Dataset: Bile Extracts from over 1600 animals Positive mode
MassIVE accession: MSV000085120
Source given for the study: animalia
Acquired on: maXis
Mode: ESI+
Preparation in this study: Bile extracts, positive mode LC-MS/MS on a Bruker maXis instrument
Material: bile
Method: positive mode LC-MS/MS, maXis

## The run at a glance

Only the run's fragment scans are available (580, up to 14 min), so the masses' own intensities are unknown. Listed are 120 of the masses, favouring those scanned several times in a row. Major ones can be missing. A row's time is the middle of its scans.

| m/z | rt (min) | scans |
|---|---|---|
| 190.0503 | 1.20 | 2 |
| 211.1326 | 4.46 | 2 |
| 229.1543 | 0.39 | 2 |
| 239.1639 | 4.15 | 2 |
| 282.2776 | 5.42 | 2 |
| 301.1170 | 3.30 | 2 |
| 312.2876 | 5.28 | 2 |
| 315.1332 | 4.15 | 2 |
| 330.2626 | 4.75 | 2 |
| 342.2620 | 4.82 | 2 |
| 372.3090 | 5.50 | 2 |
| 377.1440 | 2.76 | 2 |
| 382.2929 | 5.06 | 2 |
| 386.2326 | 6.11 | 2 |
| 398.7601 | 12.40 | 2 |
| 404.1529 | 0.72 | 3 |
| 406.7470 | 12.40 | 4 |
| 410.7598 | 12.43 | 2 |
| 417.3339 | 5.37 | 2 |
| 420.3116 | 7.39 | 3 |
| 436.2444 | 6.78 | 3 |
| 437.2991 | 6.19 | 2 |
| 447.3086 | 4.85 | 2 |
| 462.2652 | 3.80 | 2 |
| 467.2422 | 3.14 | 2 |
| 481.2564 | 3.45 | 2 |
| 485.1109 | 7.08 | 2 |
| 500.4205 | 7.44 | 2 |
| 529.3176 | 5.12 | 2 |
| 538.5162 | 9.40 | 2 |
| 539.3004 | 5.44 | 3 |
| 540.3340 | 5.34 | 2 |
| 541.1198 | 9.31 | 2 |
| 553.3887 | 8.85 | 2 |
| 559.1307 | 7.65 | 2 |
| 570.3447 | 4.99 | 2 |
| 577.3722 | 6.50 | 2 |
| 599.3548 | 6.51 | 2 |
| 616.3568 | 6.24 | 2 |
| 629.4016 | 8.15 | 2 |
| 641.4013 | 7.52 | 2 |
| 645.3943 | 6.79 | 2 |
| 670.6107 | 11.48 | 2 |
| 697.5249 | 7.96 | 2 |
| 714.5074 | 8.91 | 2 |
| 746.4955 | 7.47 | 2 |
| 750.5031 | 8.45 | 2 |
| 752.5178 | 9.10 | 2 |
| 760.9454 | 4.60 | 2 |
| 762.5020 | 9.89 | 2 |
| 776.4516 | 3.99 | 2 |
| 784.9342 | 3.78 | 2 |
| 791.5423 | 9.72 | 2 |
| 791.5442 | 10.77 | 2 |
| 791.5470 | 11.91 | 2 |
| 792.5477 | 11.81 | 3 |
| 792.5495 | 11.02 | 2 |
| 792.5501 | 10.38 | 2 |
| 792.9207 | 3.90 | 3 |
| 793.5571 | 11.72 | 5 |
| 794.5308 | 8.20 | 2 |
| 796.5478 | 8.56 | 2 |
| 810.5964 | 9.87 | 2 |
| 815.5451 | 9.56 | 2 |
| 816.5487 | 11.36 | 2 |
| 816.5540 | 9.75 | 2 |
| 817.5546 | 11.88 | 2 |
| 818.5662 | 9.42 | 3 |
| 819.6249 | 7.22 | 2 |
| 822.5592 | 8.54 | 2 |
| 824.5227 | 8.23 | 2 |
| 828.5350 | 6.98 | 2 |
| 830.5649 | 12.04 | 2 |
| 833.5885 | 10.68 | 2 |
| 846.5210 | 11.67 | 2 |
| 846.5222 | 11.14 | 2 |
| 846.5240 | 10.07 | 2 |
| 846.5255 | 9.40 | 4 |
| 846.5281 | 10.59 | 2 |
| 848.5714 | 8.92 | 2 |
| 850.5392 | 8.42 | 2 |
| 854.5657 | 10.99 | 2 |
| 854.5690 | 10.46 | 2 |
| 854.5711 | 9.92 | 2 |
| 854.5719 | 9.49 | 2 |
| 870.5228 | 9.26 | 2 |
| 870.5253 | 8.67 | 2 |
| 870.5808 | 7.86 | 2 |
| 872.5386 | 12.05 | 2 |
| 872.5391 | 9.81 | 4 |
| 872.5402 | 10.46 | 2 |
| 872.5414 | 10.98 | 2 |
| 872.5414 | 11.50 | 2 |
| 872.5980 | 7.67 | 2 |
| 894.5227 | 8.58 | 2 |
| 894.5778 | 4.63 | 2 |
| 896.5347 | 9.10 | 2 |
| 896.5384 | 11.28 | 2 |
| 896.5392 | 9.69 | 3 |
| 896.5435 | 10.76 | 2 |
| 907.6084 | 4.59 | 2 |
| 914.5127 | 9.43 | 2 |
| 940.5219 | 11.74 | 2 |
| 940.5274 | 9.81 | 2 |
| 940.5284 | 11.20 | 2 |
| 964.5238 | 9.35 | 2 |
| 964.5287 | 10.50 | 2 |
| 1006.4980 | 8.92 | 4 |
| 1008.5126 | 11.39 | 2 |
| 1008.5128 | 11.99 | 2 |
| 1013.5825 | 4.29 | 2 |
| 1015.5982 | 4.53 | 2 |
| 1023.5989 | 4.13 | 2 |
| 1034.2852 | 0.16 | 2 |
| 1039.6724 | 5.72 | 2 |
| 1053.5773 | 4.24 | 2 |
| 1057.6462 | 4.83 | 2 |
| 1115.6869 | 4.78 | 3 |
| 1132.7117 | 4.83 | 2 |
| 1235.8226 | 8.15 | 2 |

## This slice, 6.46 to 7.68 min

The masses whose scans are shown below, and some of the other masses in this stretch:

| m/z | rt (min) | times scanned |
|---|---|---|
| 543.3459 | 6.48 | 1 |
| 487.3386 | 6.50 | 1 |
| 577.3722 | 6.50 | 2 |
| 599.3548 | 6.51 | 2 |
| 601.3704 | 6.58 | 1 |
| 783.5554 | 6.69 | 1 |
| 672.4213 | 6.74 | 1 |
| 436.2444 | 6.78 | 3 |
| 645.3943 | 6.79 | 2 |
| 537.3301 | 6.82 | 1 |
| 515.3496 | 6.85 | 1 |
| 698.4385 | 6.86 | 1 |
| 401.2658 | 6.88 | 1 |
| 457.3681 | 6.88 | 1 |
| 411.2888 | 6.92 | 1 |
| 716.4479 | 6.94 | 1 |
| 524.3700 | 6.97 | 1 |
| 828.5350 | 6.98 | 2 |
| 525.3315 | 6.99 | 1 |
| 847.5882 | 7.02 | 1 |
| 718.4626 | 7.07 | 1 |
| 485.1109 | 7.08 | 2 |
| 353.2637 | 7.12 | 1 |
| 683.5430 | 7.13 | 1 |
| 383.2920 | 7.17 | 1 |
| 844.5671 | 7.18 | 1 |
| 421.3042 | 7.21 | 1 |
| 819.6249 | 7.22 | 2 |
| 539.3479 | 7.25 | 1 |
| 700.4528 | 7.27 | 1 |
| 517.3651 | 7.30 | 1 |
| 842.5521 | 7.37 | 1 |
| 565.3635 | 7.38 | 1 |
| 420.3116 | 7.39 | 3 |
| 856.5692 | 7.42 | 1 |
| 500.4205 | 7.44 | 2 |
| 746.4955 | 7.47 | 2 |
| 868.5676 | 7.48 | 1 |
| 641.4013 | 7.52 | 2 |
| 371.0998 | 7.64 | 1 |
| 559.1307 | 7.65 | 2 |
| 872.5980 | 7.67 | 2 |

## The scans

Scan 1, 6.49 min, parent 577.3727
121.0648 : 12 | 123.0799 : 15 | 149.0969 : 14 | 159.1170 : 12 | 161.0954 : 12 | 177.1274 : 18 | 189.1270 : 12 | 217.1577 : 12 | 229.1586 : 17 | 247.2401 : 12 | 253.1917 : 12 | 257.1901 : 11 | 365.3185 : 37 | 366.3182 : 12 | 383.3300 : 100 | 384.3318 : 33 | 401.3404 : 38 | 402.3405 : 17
Best ion formula, uncertain: C33H53O8+.
Peak assignments: 121.0648 C8H9O+; 123.0799 C8H11O+; 149.0969 C10H13O+; 159.1170 C12H15+; 161.0954 C11H13O+; 177.1274 C12H17O+; 189.1270 C13H17O+; 217.1577 C15H21O+; 229.1586 C16H21O+; 247.2401 C18H31+; 257.1901 C18H25O+; 365.3185 C27H41+; 383.3300 C27H43O+; 401.3404 C27H45O2+
Possible structures for C33H52O8 [M+H]+ (probability): 1-Hydroxyvitamin D3 3-glucopyranoside, C=C1C(=CC=C2CCCC3(C)C2CCC3C(C)CCCC(C)C)CC(OC2OC(C(=O)O)C(O)C(O)C2O)CC1O (0.18); other (0.82)

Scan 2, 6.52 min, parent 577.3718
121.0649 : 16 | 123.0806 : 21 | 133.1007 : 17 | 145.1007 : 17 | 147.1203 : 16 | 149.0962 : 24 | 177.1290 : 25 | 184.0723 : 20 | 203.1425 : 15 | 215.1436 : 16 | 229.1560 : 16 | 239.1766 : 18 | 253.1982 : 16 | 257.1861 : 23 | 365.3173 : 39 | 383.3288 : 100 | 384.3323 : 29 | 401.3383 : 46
Best ion formula, uncertain: C33H53O8+.
Peak assignments: 121.0649 C8H9O+; 123.0806 C8H11O+; 133.1007 C10H13+; 145.1007 C11H13+; 149.0962 C10H13O+; 203.1425 C14H19O+; 215.1436 C15H19O+; 365.3173 C27H41+; 383.3288 C27H43O+; 401.3383 C27H45O2+
Possible structures for C33H52O8 [M+H]+ (probability): 1-Hydroxyvitamin D3 3-glucopyranoside, C=C1C(=CC=C2CCCC3(C)C2CCC3C(C)CCCC(C)C)CC(OC2OC(C(=O)O)C(O)C(O)C2O)CC1O (0.18); other (0.82)

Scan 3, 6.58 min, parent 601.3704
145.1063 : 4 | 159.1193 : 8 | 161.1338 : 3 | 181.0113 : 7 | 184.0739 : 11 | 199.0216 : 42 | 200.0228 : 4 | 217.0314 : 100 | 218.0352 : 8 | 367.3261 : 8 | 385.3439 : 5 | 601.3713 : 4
Best ion formula, uncertain: C33H54NaO8+. This scan alone may not settle the call.
Peak assignments: 199.0216 C6H8NaO6+; 217.0314 C6H10NaO7+; 601.3713 C33H54NaO8+ (precursor)

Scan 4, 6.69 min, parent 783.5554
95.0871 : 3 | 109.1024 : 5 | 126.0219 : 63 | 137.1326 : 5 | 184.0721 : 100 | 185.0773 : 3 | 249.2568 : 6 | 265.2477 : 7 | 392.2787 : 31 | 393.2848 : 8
Best ion formula, uncertain: C43H80N2O8P+. Another ion of the same compound would help confirm this.
Peak assignments: 137.1326 C10H17+; 249.2568 C18H33+; 392.2787 C23H38NO4+

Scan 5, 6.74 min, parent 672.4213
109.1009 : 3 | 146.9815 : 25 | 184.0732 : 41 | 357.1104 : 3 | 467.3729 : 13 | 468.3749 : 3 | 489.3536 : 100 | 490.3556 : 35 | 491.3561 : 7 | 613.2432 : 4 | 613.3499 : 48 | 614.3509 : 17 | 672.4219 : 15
[M+Na]+ of PC 25:1;O, C33H64NO9P.
Peak assignments: 146.9815 C2H5NaO4P+; 613.3499 C30H55NaO9P+; 672.4219 C33H64NNaO9P+ (precursor)

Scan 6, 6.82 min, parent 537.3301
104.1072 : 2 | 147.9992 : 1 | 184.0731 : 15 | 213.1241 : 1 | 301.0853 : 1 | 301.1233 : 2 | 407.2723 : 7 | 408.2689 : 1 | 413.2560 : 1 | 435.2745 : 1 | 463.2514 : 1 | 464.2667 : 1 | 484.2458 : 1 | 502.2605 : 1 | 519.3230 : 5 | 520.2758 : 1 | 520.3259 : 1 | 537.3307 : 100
Losses from the precursor: H2O to 519.3230. Fragments with one fitting formula: 104.1072 C5H14NO+.

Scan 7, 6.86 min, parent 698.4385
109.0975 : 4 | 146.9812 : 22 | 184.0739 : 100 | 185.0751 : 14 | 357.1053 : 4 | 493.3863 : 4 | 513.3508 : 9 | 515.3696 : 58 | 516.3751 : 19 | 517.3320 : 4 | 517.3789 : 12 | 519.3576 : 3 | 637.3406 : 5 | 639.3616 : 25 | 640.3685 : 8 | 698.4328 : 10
Best ion formula, uncertain: C35H66NNaO9P+. Class: Glycerophospholipids. This scan alone may not settle the call.
Peak assignments: 146.9812 C2H5NaO4P+; 639.3616 C32H57NaO9P+

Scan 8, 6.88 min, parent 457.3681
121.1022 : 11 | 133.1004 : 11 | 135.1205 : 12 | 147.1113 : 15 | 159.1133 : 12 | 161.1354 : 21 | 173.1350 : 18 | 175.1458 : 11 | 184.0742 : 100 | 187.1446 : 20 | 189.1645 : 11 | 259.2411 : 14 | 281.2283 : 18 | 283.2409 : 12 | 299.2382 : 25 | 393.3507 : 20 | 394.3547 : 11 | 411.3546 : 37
Losses from the precursor: CH2O2 + H2O to 393.3507. Fragments with one fitting formula: 147.1113 C6H15N2O2+, 133.1004 C10H13+.

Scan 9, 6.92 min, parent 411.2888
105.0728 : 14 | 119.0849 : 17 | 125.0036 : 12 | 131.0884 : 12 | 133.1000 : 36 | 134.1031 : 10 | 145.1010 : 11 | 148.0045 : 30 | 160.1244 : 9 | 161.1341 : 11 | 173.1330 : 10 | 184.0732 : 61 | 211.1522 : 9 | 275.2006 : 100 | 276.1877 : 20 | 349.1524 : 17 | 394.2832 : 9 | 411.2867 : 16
Fragments with one fitting formula: 173.1330 C13H17+, 145.1010 C11H13+, 119.0849 C9H11+.

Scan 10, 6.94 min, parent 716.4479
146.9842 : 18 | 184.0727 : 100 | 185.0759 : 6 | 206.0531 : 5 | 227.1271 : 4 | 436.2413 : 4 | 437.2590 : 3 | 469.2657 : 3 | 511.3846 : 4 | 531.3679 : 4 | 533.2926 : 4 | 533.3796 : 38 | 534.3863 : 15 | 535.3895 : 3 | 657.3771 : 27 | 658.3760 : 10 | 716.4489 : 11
Best ion formula, uncertain: C35H68NNaO10P+.
Peak assignments: 146.9842 C4H4O4P+; 436.2413 C18H40NNaO7P+; 657.3771 C32H59NaO10P+; 716.4489 C35H68NNaO10P+ (precursor)

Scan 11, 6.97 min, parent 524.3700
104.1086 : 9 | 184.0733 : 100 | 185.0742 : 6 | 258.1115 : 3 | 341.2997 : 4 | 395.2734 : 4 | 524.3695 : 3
Composition C26H55NO7P+; not identified further. Class: Glycerophospholipids.

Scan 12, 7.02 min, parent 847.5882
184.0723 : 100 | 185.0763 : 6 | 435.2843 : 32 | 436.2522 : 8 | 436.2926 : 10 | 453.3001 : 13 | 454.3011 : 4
Best ion formula, uncertain: C46H85N2NaO8P+. Another ion of the same compound would help confirm this.

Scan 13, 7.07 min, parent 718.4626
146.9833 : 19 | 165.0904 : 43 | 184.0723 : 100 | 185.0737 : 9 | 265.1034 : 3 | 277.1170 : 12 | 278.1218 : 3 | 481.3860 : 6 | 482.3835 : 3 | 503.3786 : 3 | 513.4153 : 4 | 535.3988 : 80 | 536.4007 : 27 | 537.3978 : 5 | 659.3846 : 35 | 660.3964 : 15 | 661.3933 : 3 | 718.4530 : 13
Best ion formula, uncertain: C35H70NNaO10P+.
Peak assignments: 146.9833 C4H4O4P+; 165.0904 C10H13O2+; 277.1170 C10H23NaO5P+; 659.3846 C32H61NaO10P+

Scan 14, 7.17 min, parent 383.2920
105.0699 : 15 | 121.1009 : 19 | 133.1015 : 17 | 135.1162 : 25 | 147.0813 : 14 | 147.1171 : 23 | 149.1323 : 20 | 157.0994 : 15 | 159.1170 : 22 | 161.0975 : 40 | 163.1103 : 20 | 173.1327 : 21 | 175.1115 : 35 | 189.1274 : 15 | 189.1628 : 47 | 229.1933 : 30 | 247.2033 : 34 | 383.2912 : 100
Best ion formula, uncertain: C26H39O2+.
Peak assignments: 105.0699 C8H9+; 121.1009 C9H13+; 133.1015 C10H13+; 135.1162 C10H15+; 147.0813 C10H11O+; 147.1171 C11H15+; 149.1323 C11H17+; 159.1170 C12H15+; 163.1103 C11H15O+; 173.1327 C13H17+; 175.1115 C12H15O+; 189.1274 C13H17O+; 189.1628 C14H21+; 229.1933 C17H25+; 247.2033 C17H27O+; 383.2912 C26H39O2+ (precursor)
Possible structures for C26H38O2 [M+H]+ (probability): Quingestrone, CC(=O)C1CCC2C3CC=C4C=C(OC5CCCC5)CCC4(C)C3CCC12C (0.18); other (0.82)

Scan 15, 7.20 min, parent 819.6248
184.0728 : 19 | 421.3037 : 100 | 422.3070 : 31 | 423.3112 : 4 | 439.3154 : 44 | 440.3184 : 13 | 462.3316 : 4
Best ion formula, uncertain: C54H84NaO4+.
Peak assignments: 421.3037 C27H42NaO2+; 439.3154 C27H44NaO3+

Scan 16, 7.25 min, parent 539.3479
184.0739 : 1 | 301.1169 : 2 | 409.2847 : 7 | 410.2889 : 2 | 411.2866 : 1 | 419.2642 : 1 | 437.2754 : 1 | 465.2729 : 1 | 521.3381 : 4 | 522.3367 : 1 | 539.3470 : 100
Losses from the precursor: H2O to 521.3381. Tentative formulas, best first: C32H47N2O5+ 0.44.

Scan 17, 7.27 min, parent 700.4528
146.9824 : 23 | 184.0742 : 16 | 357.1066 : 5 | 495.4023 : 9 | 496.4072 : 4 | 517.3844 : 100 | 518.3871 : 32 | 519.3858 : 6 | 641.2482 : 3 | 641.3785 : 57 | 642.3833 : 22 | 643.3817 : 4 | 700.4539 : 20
Ion C35H68NNaO9P+, likely [M+Na]+ of C35H68NO9P; structure open. Class: Glycerophospholipids.
Peak assignments: 146.9824 C2H5NaO4P+; 641.3785 C32H59NaO9P+; 700.4539 C35H68NNaO9P+ (precursor)

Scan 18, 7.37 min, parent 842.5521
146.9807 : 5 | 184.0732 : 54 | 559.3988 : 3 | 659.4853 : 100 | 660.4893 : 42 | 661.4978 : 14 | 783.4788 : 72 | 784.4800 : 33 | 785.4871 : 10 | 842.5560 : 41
Best ion formula, uncertain: C43H82NNaO11P+.
Peak assignments: 146.9807 C2H5NaO4P+; 783.4788 C40H73NaO11P+; 785.4871 C40H75NaO11P+; 842.5560 C43H82NNaO11P+ (precursor)
Possible structures for C43H82NO11P [M+Na]+ (probability): CCCCCCCCCCCCCCC(=O)OCC(COP(=O)([O-])OCC[N+](C)(C)C)OC(=O)CCCCCCC1C(O)CC(O)C1C=CC(O)CCCCC (0.05); CCCCCCCCCCCCCCC(=O)OC(COC(=O)CCCCCCC1C(O)CC(O)C1C=CC(O)CCCCC)COP(=O)([O-])OCC[N+](C)(C)C (0.05); other (0.90)

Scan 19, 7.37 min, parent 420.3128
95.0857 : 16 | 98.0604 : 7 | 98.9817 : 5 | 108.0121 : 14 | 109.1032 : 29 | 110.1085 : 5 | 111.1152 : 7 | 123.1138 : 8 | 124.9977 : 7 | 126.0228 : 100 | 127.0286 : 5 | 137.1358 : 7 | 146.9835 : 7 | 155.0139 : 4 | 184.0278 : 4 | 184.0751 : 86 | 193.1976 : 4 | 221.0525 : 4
Fragments with one fitting formula: 98.0604 C5H8NO+, 95.0857 C7H11+. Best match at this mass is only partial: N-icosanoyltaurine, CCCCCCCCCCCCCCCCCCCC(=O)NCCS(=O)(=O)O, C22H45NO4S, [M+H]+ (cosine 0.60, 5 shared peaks).

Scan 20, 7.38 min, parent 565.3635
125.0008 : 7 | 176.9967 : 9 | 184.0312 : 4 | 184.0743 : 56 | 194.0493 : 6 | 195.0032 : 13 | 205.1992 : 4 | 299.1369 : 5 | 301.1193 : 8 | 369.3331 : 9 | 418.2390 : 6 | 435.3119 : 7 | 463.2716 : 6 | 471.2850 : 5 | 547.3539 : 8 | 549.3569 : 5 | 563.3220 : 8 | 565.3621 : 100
Losses from the precursor: H2O to 547.3539. Tentative formulas, best first: C31H53N2O5S+ 0.27.

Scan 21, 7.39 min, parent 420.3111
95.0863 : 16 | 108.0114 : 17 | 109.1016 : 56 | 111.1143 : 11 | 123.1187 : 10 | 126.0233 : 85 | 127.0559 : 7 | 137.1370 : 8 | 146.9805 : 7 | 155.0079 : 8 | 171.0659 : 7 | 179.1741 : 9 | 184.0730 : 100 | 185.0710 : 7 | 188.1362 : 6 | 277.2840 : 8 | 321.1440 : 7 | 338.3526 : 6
Fragments with one fitting formula: 109.1016 C8H13+, 95.0863 C7H11+.

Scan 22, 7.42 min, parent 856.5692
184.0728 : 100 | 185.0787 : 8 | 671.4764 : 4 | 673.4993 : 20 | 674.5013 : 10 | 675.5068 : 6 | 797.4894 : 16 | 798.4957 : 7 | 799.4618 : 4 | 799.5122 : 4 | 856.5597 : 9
Best ion formula, uncertain: C44H84NNaO11P+.
Peak assignments: 797.4894 C41H75NaO11P+; 799.5122 C41H77NaO11P+; 856.5597 C44H84NNaO11P+ (precursor)

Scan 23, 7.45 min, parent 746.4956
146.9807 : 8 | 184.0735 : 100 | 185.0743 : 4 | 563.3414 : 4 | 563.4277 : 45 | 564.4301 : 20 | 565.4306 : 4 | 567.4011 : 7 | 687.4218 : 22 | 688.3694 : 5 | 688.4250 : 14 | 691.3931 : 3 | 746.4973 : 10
Best ion formula, uncertain: C37H74NNaO10P+.
Peak assignments: 146.9807 C2H5NaO4P+; 687.4218 C34H65NaO10P+; 746.4973 C37H74NNaO10P+ (precursor)

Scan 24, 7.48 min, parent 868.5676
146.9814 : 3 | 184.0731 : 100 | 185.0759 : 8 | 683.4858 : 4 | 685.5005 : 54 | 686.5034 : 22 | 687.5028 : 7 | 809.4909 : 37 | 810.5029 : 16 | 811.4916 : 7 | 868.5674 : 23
Best formula C45H84NO11P as [M+Na]+; not identified further.
Peak assignments: 809.4909 C42H75NaO11P+; 810.5029 C42H76NaO11P+•; 868.5674 C45H84NNaO11P+ (precursor)

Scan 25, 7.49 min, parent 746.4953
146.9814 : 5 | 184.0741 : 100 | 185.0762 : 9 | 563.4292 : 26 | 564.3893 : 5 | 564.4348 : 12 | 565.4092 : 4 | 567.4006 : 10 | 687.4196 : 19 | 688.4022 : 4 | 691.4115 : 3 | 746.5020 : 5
Best ion formula, uncertain: C37H74NNaO10P+.
Peak assignments: 146.9814 C2H5NaO4P+; 687.4196 C34H65NaO10P+

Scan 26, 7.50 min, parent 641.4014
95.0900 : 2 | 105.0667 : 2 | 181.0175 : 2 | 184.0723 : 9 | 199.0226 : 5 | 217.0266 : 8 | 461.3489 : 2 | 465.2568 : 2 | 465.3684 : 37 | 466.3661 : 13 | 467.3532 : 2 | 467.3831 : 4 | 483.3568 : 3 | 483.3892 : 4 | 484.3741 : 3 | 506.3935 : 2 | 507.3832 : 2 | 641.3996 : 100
Best ion formula, uncertain: C36H58NaO8+.
Peak assignments: 199.0226 C8H7O6+; 461.3489 C25H49O7+; 465.2568 C27H38NaO5+; 465.3684 C30H50NaO2+; 466.3661 C28H50O5+•; 467.3831 C30H52NaO2+; 641.3996 C36H58NaO8+ (precursor)

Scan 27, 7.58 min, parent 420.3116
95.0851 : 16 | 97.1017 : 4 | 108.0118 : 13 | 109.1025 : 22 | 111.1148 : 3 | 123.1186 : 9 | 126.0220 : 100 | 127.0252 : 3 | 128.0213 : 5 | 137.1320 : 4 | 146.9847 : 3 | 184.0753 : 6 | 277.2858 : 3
Ion C22H46NO4S+, likely [M+H]+ of C22H45NO4S; structure open.
Peak assignments: 95.0851 C7H11+; 108.0118 C2H6NO2S+; 126.0220 C2H8NO3S+; 137.1320 C10H17+
Possible structures for C22H45NO4S [M+H]+ (probability): N-eicosanoyl-taurine, CCCCCCCCCCCCCCCCCCCC(=O)NCCS(=O)(=O)O (0.21); other (0.79)

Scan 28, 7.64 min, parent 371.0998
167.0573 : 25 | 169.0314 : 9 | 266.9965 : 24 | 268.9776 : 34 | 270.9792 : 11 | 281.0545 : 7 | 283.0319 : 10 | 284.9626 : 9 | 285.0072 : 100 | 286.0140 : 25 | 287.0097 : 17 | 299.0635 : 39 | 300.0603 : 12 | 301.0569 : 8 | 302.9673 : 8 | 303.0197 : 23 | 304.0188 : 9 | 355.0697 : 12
Likely siloxane background ion.

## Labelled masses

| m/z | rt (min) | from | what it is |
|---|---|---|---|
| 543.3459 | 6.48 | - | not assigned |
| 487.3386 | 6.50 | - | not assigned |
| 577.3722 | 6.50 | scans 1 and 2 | tentatively C33H53O8+ |
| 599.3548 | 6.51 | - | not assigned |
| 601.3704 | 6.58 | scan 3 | tentatively C33H54NaO8+ |
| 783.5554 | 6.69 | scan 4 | tentatively C43H80N2O8P+ |
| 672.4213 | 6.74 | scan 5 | PC 25:1;O, C33H64NO9P [M+Na]+ |
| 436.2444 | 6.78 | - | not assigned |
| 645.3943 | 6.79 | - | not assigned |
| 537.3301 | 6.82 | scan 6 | not assigned |
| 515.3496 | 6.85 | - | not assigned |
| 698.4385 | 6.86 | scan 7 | tentatively C35H66NNaO9P+ |
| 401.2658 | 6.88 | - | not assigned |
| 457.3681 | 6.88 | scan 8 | not assigned |
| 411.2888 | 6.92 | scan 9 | not assigned |
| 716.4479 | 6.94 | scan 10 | tentatively C35H68NNaO10P+ |
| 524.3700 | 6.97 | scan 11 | C26H55NO7P+ |
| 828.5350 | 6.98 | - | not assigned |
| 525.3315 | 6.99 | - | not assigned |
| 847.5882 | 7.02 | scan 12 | tentatively C46H85N2NaO8P+ |
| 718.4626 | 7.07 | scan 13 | tentatively C35H70NNaO10P+ |
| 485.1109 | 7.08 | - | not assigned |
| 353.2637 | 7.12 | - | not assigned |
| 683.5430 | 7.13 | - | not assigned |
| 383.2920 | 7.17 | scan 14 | tentatively C26H39O2+ |
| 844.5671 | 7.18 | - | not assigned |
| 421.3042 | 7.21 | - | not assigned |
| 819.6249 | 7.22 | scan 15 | tentatively C54H84NaO4+ |
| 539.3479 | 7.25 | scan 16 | not assigned |
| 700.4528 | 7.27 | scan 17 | probably C35H68NO9P [M+Na]+ |
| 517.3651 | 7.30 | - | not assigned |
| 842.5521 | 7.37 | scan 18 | tentatively C43H82NNaO11P+ |
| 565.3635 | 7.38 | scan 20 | not assigned |
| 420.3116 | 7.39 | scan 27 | probably C22H45NO4S [M+H]+ |
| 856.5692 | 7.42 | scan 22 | tentatively C44H84NNaO11P+ |
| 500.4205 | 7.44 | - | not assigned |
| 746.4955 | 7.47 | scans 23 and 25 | tentatively C37H74NNaO10P+ |
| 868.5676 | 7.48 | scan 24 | probably C45H84NO11P [M+Na]+ |
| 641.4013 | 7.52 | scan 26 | tentatively C36H58NaO8+ |
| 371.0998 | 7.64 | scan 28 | probably a siloxane background ion |
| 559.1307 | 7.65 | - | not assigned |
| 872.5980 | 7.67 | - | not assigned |